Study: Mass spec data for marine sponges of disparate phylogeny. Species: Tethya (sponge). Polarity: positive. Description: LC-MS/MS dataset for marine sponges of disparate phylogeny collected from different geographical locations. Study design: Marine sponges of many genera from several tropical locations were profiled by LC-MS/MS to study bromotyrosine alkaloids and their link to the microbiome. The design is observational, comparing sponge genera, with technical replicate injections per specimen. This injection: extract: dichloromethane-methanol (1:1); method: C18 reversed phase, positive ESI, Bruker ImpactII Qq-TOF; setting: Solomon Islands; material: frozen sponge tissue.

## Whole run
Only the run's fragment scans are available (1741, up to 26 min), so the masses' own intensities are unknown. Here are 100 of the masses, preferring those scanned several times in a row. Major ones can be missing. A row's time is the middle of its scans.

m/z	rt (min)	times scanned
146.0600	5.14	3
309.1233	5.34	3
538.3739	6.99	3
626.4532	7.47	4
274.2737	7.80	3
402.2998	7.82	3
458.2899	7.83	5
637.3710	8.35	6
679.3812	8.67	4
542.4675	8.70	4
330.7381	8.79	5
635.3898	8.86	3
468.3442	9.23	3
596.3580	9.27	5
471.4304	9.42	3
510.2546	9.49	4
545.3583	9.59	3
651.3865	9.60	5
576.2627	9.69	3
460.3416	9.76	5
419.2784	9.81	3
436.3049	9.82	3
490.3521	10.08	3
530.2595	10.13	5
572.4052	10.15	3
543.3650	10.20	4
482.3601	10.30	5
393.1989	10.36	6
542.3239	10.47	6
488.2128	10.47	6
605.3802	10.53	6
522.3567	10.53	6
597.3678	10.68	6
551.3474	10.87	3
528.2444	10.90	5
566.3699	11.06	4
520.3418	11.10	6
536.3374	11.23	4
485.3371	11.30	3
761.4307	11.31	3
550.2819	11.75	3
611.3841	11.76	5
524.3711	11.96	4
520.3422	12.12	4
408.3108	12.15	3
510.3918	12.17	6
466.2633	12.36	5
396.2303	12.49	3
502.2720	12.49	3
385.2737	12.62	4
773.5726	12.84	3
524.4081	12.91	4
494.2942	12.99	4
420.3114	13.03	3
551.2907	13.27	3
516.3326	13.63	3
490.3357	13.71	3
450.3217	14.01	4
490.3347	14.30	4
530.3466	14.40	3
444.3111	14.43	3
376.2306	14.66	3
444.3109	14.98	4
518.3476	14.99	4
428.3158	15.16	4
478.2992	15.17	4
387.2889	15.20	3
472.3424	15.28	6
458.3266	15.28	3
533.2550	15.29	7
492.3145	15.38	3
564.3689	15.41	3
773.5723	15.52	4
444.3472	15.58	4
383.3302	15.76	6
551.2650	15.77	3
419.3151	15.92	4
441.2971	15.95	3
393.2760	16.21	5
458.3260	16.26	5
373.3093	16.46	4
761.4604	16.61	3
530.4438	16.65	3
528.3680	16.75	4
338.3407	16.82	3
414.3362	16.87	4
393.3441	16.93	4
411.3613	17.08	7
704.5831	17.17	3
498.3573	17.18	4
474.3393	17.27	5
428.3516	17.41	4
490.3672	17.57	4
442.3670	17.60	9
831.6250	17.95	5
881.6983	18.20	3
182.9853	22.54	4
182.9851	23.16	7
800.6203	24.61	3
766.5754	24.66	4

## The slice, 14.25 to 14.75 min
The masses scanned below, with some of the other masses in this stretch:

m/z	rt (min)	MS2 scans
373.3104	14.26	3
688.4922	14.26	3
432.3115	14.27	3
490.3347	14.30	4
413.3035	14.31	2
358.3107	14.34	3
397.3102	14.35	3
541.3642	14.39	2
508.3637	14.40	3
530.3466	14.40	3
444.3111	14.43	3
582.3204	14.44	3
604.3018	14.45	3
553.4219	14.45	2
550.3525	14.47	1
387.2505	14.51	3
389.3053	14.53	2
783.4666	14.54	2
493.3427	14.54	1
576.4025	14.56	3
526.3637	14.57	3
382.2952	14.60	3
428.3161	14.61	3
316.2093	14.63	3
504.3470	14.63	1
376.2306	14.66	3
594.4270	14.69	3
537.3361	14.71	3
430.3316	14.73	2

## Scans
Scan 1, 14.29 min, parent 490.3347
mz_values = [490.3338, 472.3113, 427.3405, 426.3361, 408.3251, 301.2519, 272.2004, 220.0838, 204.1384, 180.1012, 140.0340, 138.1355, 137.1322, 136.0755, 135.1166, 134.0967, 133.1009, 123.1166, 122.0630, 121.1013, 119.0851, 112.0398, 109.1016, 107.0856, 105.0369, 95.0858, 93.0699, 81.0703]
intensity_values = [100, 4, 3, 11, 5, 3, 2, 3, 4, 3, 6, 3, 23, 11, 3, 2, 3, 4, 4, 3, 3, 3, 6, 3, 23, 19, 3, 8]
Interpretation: Best ion formula, uncertain: C29H48NO3S+.
Fragment ions: 81.0703 = C6H9+ | 93.0699 = C7H9+ | 95.0858 = C7H11+ | 105.0369 = C4H9OS+ | 107.0856 = C8H11+ | 109.1016 = C8H13+ | 112.0398 = C5H6NO2+ | 119.0851 = C9H11+ | 122.0630 = C4H12NOS+ | 133.1009 = C10H13+ | 134.0967 = C9H12N+ | 136.0755 = C8H10NO+ | 140.0340 = C6H6NO3+ | 180.1012 = C10H14NO2+ | 204.1384 = C13H18NO+ | 272.2004 = C18H26NO+ | 301.2519 = C21H33O+ | 408.3251 = C28H42NO+ | 490.3338 = C29H48NO3S+ (precursor)

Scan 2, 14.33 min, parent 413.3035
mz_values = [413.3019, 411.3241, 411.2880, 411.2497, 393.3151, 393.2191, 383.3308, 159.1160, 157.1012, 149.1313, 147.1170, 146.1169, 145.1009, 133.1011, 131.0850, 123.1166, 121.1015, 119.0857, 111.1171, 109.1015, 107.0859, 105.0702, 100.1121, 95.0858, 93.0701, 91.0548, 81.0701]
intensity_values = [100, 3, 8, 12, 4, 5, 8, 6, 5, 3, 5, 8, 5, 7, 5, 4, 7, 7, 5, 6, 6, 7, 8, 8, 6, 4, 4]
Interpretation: Ion formula C27H41O3+; adduct and structure open. This scan alone may not settle the call.
Fragment ions: 81.0701 = C6H9+ | 91.0548 = C7H7+ | 93.0701 = C7H9+ | 95.0858 = C7H11+ | 105.0702 = C8H9+ | 107.0859 = C8H11+ | 109.1015 = C8H13+ | 111.1171 = C8H15+ | 119.0857 = C9H11+ | 131.0850 = C10H11+ | 133.1011 = C10H13+ | 145.1009 = C11H13+ | 147.1170 = C11H15+ | 149.1313 = C11H17+ | 157.1012 = C12H13+ | 159.1160 = C12H15+ | 413.3019 = C27H41O3+ (precursor)

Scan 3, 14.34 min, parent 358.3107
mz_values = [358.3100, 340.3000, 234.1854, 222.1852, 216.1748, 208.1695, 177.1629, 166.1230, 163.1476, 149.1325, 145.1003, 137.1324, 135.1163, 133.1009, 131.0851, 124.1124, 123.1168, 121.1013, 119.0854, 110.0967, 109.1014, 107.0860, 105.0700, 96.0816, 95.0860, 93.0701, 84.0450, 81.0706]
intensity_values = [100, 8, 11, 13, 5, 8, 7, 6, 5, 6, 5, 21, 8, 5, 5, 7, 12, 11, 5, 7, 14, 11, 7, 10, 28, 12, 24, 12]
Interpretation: Ion formula C24H40NO+; adduct and structure open. Likely class: Prenol lipids.
Fragment ions: 81.0706 = C6H9+ | 84.0450 = C4H6NO+ | 93.0701 = C7H9+ | 95.0860 = C7H11+ | 96.0816 = C6H10N+ | 105.0700 = C8H9+ | 107.0860 = C8H11+ | 109.1014 = C8H13+ | 110.0967 = C7H12N+ | 119.0854 = C9H11+ | 124.1124 = C8H14N+ | 131.0851 = C10H11+ | 133.1009 = C10H13+ | 145.1003 = C11H13+ | 149.1325 = C11H17+ | 163.1476 = C12H19+ | 166.1230 = C10H16NO+ | 177.1629 = C13H21+ | 208.1695 = C13H22NO+ | 216.1748 = C15H22N+ | 222.1852 = C14H24NO+ | 234.1854 = C15H24NO+ | 340.3000 = C24H38N+ | 358.3100 = C24H40NO+ (precursor)

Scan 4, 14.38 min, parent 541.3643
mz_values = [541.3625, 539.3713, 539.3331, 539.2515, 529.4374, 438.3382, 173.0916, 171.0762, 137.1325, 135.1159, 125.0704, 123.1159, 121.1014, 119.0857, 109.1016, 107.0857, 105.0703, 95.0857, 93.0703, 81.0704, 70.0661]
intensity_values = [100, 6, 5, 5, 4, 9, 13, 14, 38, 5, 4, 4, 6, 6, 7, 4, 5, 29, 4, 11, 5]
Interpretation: Best ion formula, uncertain: C32H49N2O5+.
Fragment ions: 70.0661 = C4H8N+ | 81.0704 = C6H9+ | 93.0703 = C7H9+ | 95.0857 = C7H11+ | 105.0703 = C8H9+ | 107.0857 = C8H11+ | 109.1016 = C8H13+ | 119.0857 = C9H11+ | 125.0704 = C6H9N2O+ | 171.0762 = C7H11N2O3+ | 173.0916 = C7H13N2O3+ | 438.3382 = C29H44NO2+ | 541.3625 = C32H49N2O5+ (precursor)

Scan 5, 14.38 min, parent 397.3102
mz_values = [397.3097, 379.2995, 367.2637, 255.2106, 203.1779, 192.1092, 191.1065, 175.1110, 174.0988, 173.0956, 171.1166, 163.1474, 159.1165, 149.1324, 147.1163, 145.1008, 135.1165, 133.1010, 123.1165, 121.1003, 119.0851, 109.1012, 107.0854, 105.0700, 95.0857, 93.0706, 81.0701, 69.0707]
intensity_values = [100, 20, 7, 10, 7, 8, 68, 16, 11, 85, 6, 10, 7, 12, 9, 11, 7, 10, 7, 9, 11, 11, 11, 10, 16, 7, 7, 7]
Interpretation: Ion formula C27H41O2+; adduct and structure open. Likely class: Steroids and steroid derivatives.
Fragment ions: 69.0707 = C5H9+ | 81.0701 = C6H9+ | 93.0706 = C7H9+ | 95.0857 = C7H11+ | 105.0700 = C8H9+ | 107.0854 = C8H11+ | 109.1012 = C8H13+ | 119.0851 = C9H11+ | 133.1010 = C10H13+ | 145.1008 = C11H13+ | 147.1163 = C11H15+ | 149.1324 = C11H17+ | 159.1165 = C12H15+ | 163.1474 = C12H19+ | 171.1166 = C13H15+ | 173.0956 = C12H13O+ | 175.1110 = C12H15O+ | 191.1065 = C12H15O2+ | 203.1779 = C15H23+ | 255.2106 = C19H27+ | 367.2637 = C25H35O2+ | 379.2995 = C27H39O+ | 397.3097 = C27H41O2+ (precursor)

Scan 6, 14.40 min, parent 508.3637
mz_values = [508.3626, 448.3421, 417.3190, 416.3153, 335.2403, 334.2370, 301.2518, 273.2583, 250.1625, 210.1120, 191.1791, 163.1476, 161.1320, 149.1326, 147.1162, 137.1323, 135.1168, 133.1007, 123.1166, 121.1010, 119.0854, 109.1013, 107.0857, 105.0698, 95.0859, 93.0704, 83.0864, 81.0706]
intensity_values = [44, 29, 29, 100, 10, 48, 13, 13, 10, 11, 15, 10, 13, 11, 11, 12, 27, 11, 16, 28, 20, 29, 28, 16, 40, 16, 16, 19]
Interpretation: C29H50NO6+; most likely C29H49NO6 as [M+H]+. No structure assigned.
Fragment ions: 81.0706 = C6H9+ | 83.0864 = C6H11+ | 93.0704 = C7H9+ | 95.0859 = C7H11+ | 105.0698 = C8H9+ | 107.0857 = C8H11+ | 109.1013 = C8H13+ | 119.0854 = C9H11+ | 133.1007 = C10H13+ | 147.1162 = C11H15+ | 149.1326 = C11H17+ | 161.1320 = C12H17+ | 163.1476 = C12H19+ | 191.1791 = C14H23+ | 210.1120 = C11H16NO3+ | 273.2583 = C20H33+ | 301.2518 = C21H33O+ | 334.2370 = C20H32NO3+ | 416.3153 = C26H42NO3+ | 448.3421 = C27H46NO4+ | 508.3626 = C29H50NO6+ (precursor)

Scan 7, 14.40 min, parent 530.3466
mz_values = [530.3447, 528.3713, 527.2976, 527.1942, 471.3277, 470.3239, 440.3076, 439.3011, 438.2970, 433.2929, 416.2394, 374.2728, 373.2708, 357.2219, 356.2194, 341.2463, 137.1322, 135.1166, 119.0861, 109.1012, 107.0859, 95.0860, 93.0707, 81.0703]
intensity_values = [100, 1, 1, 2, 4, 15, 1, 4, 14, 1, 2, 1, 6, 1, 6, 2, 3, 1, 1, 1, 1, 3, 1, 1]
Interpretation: Elutes with scan 6, and the two masses fit one molecule, C29H49NO6, as [M+H]+ there and [M+Na]+ here. That would make the ion C29H49NNaO6+.
Fragment ions: 81.0703 = C6H9+ | 93.0707 = C7H9+ | 95.0860 = C7H11+ | 107.0859 = C8H11+ | 109.1012 = C8H13+ | 119.0861 = C9H11+ | 356.2194 = C20H31NNaO3+ | 416.2394 = C22H35NNaO5+ | 470.3239 = C27H45NNaO4+ | 530.3447 = C29H49NNaO6+ (precursor)

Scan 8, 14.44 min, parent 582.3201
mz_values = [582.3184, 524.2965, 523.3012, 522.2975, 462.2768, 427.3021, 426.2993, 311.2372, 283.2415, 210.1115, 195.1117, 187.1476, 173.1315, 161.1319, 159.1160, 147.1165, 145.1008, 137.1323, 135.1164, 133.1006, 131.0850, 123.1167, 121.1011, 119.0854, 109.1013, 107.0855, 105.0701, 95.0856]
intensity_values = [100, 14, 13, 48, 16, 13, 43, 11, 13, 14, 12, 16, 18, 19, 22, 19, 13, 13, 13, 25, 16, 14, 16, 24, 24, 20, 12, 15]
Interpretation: Best ion formula, uncertain: C30H49NO8P+.
Fragment ions: 95.0856 = C7H11+ | 105.0701 = C8H9+ | 107.0855 = C8H11+ | 109.1013 = C8H13+ | 119.0854 = C9H11+ | 131.0850 = C10H11+ | 133.1006 = C10H13+ | 145.1008 = C11H13+ | 147.1165 = C11H15+ | 159.1160 = C12H15+ | 161.1319 = C12H17+ | 173.1315 = C13H17+ | 187.1476 = C14H19+ | 210.1115 = C11H16NO3+ | 283.2415 = C21H31+ | 311.2372 = C22H31O+ | 462.2768 = C26H41NO4P+ | 522.2975 = C28H45NO6P+ | 582.3184 = C30H49NO8P+ (precursor)

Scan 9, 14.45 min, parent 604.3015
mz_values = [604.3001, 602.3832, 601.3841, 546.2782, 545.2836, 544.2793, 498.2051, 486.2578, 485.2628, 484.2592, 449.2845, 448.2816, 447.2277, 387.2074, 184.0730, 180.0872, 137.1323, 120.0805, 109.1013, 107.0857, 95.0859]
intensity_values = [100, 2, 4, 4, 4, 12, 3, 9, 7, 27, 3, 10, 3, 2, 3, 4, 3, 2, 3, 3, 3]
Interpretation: Precursor loses C2H4O2 to 544.2793. By mass alone: 120.0805 C8H10N+, 109.1013 C8H13+, 107.0857 C8H11+, 95.0859 C7H11+.

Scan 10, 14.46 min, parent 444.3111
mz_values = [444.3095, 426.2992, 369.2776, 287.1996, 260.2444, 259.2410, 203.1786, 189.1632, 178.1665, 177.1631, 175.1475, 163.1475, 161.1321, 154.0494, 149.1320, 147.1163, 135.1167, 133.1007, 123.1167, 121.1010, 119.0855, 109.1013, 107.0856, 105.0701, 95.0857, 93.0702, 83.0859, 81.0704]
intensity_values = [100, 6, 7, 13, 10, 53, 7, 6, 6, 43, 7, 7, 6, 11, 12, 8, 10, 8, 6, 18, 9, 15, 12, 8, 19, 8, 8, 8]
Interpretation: Ion formula C27H42NO4+; adduct and structure open.
Fragment ions: 81.0704 = C6H9+ | 83.0859 = C6H11+ | 93.0702 = C7H9+ | 95.0857 = C7H11+ | 105.0701 = C8H9+ | 107.0856 = C8H11+ | 109.1013 = C8H13+ | 119.0855 = C9H11+ | 133.1007 = C10H13+ | 147.1163 = C11H15+ | 149.1320 = C11H17+ | 154.0494 = C7H8NO3+ | 161.1321 = C12H17+ | 163.1475 = C12H19+ | 175.1475 = C13H19+ | 177.1631 = C13H21+ | 189.1632 = C14H21+ | 203.1786 = C15H23+ | 259.2410 = C19H31+ | 287.1996 = C19H27O2+ | 369.2776 = C25H37O2+ | 426.2992 = C27H40NO3+ | 444.3095 = C27H42NO4+ (precursor)

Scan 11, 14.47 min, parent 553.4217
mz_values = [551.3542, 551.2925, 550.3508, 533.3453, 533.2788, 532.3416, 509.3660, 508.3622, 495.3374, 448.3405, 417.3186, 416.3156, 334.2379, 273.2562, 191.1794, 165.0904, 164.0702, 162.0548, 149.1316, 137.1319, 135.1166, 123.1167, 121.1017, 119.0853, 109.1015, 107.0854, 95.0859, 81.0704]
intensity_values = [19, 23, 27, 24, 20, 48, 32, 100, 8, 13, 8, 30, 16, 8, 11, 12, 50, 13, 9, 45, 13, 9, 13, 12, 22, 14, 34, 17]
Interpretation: Precursor loses C2H7N to 508.3622. By mass alone: 119.0853 C9H11+, 109.1015 C8H13+, 107.0854 C8H11+, 95.0859 C7H11+, 81.0704 C6H9+.

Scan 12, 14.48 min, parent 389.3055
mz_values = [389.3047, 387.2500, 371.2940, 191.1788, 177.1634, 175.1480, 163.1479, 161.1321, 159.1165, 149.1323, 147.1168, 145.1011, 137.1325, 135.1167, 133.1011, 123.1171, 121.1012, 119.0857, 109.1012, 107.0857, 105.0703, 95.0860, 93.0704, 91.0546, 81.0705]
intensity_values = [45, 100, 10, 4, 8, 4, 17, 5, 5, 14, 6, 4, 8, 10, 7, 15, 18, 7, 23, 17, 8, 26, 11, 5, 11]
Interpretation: Ion formula C25H41O3+; adduct and structure open. Likely class: Prenol lipids.
Fragment ions: 81.0705 = C6H9+ | 91.0546 = C7H7+ | 93.0704 = C7H9+ | 95.0860 = C7H11+ | 105.0703 = C8H9+ | 107.0857 = C8H11+ | 109.1012 = C8H13+ | 119.0857 = C9H11+ | 133.1011 = C10H13+ | 145.1011 = C11H13+ | 147.1168 = C11H15+ | 149.1323 = C11H17+ | 159.1165 = C12H15+ | 161.1321 = C12H17+ | 163.1479 = C12H19+ | 175.1480 = C13H19+ | 177.1634 = C13H21+ | 191.1788 = C14H23+ | 371.2940 = C25H39O2+ | 389.3047 = C25H41O3+ (precursor)

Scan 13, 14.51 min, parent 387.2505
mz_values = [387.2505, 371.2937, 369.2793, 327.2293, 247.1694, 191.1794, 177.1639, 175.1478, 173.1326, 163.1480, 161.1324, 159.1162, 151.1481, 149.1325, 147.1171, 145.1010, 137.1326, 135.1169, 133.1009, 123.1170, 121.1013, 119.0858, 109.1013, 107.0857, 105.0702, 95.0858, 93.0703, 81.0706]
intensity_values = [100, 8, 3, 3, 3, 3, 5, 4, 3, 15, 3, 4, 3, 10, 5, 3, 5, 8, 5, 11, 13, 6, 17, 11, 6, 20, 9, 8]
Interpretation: C22H36NaO4+; most likely C22H36O4 as [M+Na]+. No structure assigned. Likely class: Prenol lipids.
Fragment ions: 81.0706 = C6H9+ | 93.0703 = C7H9+ | 95.0858 = C7H11+ | 105.0702 = C8H9+ | 107.0857 = C8H11+ | 109.1013 = C8H13+ | 119.0858 = C9H11+ | 133.1009 = C10H13+ | 145.1010 = C11H13+ | 147.1171 = C11H15+ | 149.1325 = C11H17+ | 151.1481 = C11H19+ | 159.1162 = C12H15+ | 161.1324 = C12H17+ | 163.1480 = C12H19+ | 173.1326 = C13H17+ | 175.1478 = C13H19+ | 177.1639 = C13H21+ | 191.1794 = C14H23+ | 247.1694 = C16H23O2+ | 327.2293 = C20H32NaO2+ | 387.2505 = C22H36NaO4+ (precursor)

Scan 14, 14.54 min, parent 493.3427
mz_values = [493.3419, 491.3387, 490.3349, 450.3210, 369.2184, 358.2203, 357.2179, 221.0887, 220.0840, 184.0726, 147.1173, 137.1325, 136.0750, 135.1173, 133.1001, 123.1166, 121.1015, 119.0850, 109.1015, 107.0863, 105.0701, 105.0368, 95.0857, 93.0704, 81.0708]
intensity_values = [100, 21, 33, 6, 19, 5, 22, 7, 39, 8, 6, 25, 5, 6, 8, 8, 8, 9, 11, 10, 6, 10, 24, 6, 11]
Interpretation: By mass alone: 147.1173 C11H15+, 119.0850 C9H11+, 109.1015 C8H13+, 107.0863 C8H11+, 105.0701 C8H9+, 95.0857 C7H11+, 93.0704 C7H9+, 81.0708 C6H9+.

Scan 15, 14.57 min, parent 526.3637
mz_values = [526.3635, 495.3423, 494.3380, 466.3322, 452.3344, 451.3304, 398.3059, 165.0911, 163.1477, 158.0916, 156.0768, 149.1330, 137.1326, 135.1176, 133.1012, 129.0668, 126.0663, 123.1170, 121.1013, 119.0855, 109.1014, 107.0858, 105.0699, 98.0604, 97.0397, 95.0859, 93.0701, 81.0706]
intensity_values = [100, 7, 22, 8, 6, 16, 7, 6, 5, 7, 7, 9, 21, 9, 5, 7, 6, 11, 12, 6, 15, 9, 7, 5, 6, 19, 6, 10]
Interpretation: Best ion formula, uncertain: C31H48N3O4+.
Fragment ions: 81.0706 = C6H9+ | 93.0701 = C7H9+ | 95.0859 = C7H11+ | 97.0397 = C4H5N2O+ | 98.0604 = C5H8NO+ | 105.0699 = C8H9+ | 107.0858 = C8H11+ | 109.1014 = C8H13+ | 119.0855 = C9H11+ | 126.0663 = C5H8N3O+ | 129.0668 = C5H9N2O2+ | 133.1012 = C10H13+ | 149.1330 = C11H17+ | 156.0768 = C6H10N3O2+ | 158.0916 = C6H12N3O2+ | 163.1477 = C12H19+ | 165.0911 = C10H13O2+ | 398.3059 = C26H40NO2+ | 451.3304 = C29H43N2O2+ | 466.3322 = C30H44NO3+ | 494.3380 = C30H44N3O3+ | 526.3635 = C31H48N3O4+ (precursor)

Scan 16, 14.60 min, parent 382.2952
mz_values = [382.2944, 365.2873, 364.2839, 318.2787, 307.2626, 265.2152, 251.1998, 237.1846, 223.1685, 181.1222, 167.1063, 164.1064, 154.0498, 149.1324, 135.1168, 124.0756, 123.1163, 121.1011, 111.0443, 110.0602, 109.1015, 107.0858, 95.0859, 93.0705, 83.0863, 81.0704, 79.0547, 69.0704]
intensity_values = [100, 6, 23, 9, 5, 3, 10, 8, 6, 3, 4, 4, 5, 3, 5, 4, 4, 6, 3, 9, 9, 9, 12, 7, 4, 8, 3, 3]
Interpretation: Ion formula C22H40NO4+; adduct and structure open.
Fragment ions: 69.0704 = C5H9+ | 79.0547 = C6H7+ | 81.0704 = C6H9+ | 83.0863 = C6H11+ | 93.0705 = C7H9+ | 95.0859 = C7H11+ | 107.0858 = C8H11+ | 109.1015 = C8H13+ | 110.0602 = C6H8NO+ | 111.0443 = C6H7O2+ | 124.0756 = C7H10NO+ | 149.1324 = C11H17+ | 154.0498 = C7H8NO3+ | 164.1064 = C10H14NO+ | 167.1063 = C10H15O2+ | 181.1222 = C11H17O2+ | 223.1685 = C14H23O2+ | 237.1846 = C15H25O2+ | 251.1998 = C16H27O2+ | 265.2152 = C17H29O2+ | 307.2626 = C20H35O2+ | 318.2787 = C21H36NO+ | 364.2839 = C22H38NO3+ | 382.2944 = C22H40NO4+ (precursor)

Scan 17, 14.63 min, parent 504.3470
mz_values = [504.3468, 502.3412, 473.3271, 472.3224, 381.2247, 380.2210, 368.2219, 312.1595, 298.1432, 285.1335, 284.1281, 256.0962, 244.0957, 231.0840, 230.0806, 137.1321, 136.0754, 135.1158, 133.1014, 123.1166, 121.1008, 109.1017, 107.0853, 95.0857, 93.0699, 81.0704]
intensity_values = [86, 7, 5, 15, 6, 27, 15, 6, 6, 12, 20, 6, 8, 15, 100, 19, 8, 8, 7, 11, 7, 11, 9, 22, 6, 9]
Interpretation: Candidate ion formulas, none certain: C33H46NO3+ 0.34. Precursor loses CH4O to 472.3224. By mass alone: 133.1014 C10H13+, 109.1017 C8H13+, 107.0853 C8H11+, 95.0857 C7H11+, 93.0699 C7H9+, 81.0704 C6H9+.

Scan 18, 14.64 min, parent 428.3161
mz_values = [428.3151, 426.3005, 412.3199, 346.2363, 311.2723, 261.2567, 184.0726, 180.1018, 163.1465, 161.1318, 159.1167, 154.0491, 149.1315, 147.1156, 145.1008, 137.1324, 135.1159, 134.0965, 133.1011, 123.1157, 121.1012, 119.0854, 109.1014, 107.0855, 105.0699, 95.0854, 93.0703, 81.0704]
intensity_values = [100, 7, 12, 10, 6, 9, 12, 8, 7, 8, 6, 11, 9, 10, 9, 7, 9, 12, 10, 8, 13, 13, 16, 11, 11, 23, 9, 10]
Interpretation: Candidate ion formulas, none certain: C27H42NO3+ 0.75. Top candidate: [M+H]+ of C27H41NO3. Assuming C27H42NO3+: assigned ions: 346.2363 C21H32NO3+, 311.2723 C23H35+, 261.2567 C19H33+, 180.1018 C10H14NO2+, 161.1318 C12H17+, 159.1167 C12H15+, 154.0491 C7H8NO3+, 149.1315 C11H17+, 147.1156 C11H15+, 145.1008 C11H13+, 134.0965 C9H12N+, 133.1011 C10H13+, 119.0854 C9H11+, 109.1014 C8H13+, 107.0855 C8H11+, 105.0699 C8H9+, 95.0854 C7H11+, 93.0703 C7H9+, 81.0704 C6H9+.

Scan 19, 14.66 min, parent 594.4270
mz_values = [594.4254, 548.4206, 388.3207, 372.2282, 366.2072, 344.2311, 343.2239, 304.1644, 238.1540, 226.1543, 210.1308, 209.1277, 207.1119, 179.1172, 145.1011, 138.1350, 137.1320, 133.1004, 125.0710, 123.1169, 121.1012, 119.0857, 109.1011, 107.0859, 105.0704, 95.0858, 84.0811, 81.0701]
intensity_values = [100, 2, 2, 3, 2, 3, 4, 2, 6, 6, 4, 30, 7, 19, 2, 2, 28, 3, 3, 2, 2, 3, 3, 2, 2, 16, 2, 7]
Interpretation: Best ion formula, uncertain: C36H56N3O4+.
Fragment ions: 81.0701 = C6H9+ | 84.0811 = C5H10N+ | 95.0858 = C7H11+ | 105.0704 = C8H9+ | 107.0859 = C8H11+ | 109.1011 = C8H13+ | 119.0857 = C9H11+ | 125.0710 = C6H9N2O+ | 133.1004 = C10H13+ | 145.1011 = C11H13+ | 179.1172 = C10H15N2O+ | 207.1119 = C11H15N2O2+ | 209.1277 = C11H17N2O2+ | 226.1543 = C11H20N3O2+ | 238.1540 = C12H20N3O2+ | 304.1644 = C16H22N3O3+ | 343.2239 = C22H31O3+ | 344.2311 = C20H30N3O2+ | 366.2072 = C23H28NO3+ | 372.2282 = C21H30N3O3+ | 388.3207 = C25H42NO2+ | 548.4206 = C35H54N3O2+ | 594.4254 = C36H56N3O4+ (precursor)

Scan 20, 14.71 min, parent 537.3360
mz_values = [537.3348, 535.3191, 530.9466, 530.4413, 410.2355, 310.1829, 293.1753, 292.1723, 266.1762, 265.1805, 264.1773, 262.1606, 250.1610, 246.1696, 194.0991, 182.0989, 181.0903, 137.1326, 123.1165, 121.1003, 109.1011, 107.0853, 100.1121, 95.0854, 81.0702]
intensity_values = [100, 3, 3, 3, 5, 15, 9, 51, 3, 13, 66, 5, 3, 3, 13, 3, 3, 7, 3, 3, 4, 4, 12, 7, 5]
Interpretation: Candidate ion formulas, none certain: C29H49N2O5S+ 0.20. By mass alone: 109.1011 C8H13+, 107.0853 C8H11+, 100.1121 C6H14N+, 95.0854 C7H11+, 81.0702 C6H9+.

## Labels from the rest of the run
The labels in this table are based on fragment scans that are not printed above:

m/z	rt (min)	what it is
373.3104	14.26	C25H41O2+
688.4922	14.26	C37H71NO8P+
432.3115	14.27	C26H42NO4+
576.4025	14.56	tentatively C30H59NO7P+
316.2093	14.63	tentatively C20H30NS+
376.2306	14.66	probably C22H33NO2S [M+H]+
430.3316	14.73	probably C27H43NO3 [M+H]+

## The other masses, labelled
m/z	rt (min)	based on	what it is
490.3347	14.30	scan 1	tentatively C29H48NO3S+
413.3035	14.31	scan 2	probably C27H41O3+
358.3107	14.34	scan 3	C24H40NO+
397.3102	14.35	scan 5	C27H41O2+
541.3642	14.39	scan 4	tentatively C32H49N2O5+
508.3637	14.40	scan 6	probably C29H49NO6 [M+H]+
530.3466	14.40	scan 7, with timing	probably [M+Na]+ of the molecule that gives 508.3637 (C29H49NO6)
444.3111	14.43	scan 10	C27H42NO4+
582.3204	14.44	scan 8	tentatively C30H49NO8P+
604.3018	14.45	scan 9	unknown
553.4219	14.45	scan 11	unknown
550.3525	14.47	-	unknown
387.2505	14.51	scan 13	probably C22H36O4 [M+Na]+
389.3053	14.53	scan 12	C25H41O3+
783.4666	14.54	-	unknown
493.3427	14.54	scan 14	unknown
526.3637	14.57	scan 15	tentatively C31H48N3O4+
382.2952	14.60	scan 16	C22H40NO4+
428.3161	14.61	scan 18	unknown
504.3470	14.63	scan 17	unknown
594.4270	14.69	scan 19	tentatively C36H56N3O4+
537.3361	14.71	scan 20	unknown

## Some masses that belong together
- At 14.40 min, 2 masses probably come from one molecule, C29H49NO6: 508.3637 [M+H]+ and 530.3466 [M+Na]+.